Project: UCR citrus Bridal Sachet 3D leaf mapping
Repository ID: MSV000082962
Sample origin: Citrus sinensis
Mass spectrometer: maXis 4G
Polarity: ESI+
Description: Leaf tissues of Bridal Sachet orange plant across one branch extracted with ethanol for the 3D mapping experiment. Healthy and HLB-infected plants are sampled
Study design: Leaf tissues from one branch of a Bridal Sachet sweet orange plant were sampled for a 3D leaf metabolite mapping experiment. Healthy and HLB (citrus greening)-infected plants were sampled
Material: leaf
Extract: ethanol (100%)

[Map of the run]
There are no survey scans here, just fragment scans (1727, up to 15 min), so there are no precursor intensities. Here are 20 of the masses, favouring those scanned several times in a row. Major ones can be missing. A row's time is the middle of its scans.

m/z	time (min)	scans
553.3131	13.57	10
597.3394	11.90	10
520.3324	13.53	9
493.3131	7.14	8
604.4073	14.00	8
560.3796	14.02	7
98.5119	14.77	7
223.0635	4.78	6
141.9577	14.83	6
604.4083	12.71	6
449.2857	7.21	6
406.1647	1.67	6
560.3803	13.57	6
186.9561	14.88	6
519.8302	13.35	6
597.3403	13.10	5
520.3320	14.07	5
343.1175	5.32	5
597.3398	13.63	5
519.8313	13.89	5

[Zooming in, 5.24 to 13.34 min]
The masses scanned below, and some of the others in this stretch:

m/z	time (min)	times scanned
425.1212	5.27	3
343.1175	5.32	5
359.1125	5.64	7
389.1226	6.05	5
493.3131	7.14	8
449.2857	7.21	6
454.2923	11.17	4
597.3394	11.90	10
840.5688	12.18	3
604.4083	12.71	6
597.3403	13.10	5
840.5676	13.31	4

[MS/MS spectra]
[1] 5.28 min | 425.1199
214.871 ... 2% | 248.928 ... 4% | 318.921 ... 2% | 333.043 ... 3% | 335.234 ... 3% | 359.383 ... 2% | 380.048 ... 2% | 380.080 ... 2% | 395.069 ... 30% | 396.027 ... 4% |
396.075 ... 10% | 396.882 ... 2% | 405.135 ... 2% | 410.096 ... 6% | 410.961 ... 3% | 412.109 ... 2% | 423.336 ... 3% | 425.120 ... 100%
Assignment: Ion C21H22NaO8+, likely [M+Na]+ of C21H22O8; structure open. (p = 0.90).
Annotated peaks: m/z 425.120 C21H22NaO8+ precursor; m/z 395.069 C19H16NaO8+ (C2H6 lost)

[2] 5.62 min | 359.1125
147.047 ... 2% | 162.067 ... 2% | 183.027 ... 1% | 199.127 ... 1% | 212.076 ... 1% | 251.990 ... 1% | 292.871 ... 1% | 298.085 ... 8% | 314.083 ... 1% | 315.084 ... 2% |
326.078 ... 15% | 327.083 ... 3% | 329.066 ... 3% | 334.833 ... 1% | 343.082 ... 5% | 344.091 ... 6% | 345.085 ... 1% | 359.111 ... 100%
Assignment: Ion C19H19O7+, likely [M+H]+ of C19H18O7; structure open. (p = 0.90). Class: Flavonoids.
Annotated peaks: m/z 359.111 C19H19O7+ precursor; m/z 343.082 C18H15O7+ (CH4 lost); m/z 329.066 C17H13O7+ (C2H6 lost); m/z 315.084 C17H15O6+ (C2H4O lost); m/z 183.027 C8H7O5+ (C11H12O2 lost)
Structure candidates for C19H18O7 [M+H]+, most likely first: COc1cc(OC)c2c(=O)c(O)c(-c3ccc(OC)c(OC)c3)oc2c1 (25%); COc1cc(-c2cc(=O)c3c(O)cc(O)c(C)c3o2)cc(OC)c1OC (6%); COc1ccc(-c2oc3cc(OC)c(OC)c(O)c3c(=O)c2C)cc1O (4%); none of these (65%)

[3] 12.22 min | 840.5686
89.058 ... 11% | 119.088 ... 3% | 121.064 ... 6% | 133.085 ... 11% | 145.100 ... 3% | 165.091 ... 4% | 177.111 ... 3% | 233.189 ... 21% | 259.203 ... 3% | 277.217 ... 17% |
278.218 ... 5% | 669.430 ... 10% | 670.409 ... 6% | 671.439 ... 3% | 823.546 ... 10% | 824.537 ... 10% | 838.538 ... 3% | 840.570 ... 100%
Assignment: Ion formula C42H82NO15+; adduct and structure open. (p = 0.94).
Annotated peaks: m/z 840.570 C42H82NO15+ precursor; m/z 824.537 C41H78NO15+ (CH4 lost); m/z 823.546 C42H79O15+ (NH3 lost); m/z 277.217 C18H29O2+; m/z 259.203 C18H27O+; m/z 165.091 C10H13O2+; m/z 145.100 C11H13+; m/z 133.085 C6H13O3+; m/z 121.064 C8H9O+

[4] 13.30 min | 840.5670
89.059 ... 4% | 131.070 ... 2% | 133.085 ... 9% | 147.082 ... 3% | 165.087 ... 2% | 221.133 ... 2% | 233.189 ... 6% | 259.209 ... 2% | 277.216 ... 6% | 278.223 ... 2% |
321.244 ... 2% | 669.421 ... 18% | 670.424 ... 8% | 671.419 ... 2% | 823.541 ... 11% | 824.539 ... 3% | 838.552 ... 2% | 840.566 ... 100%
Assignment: Ion formula C42H82NO15+; adduct and structure open. (p = 0.99).
Annotated peaks: m/z 840.566 C42H82NO15+ precursor; m/z 824.539 C41H78NO15+ (CH4 lost); m/z 823.541 C42H79O15+ (NH3 lost); m/z 671.419 C32H63O14+ (C10H19NO lost); m/z 277.216 C18H29O2+; m/z 221.133 C17H17+; m/z 133.085 C6H13O3+; m/z 131.070 C6H11O3+; m/z 89.059 C4H9O2+

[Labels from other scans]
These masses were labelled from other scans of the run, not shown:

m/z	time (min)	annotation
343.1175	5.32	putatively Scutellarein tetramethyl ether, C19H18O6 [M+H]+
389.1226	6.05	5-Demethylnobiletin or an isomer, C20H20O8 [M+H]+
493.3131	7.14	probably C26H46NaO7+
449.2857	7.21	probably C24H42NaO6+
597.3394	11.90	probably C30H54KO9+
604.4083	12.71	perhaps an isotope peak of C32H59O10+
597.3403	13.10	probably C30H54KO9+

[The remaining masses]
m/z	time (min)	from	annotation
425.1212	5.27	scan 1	probably C21H22O8 [M+Na]+
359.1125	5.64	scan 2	probably C19H18O7 [M+H]+
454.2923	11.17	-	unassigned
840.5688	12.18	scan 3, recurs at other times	C42H82NO15+ (perhaps background, or a peak's tail)
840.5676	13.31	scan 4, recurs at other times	C42H82NO15+ (perhaps background, or a peak's tail)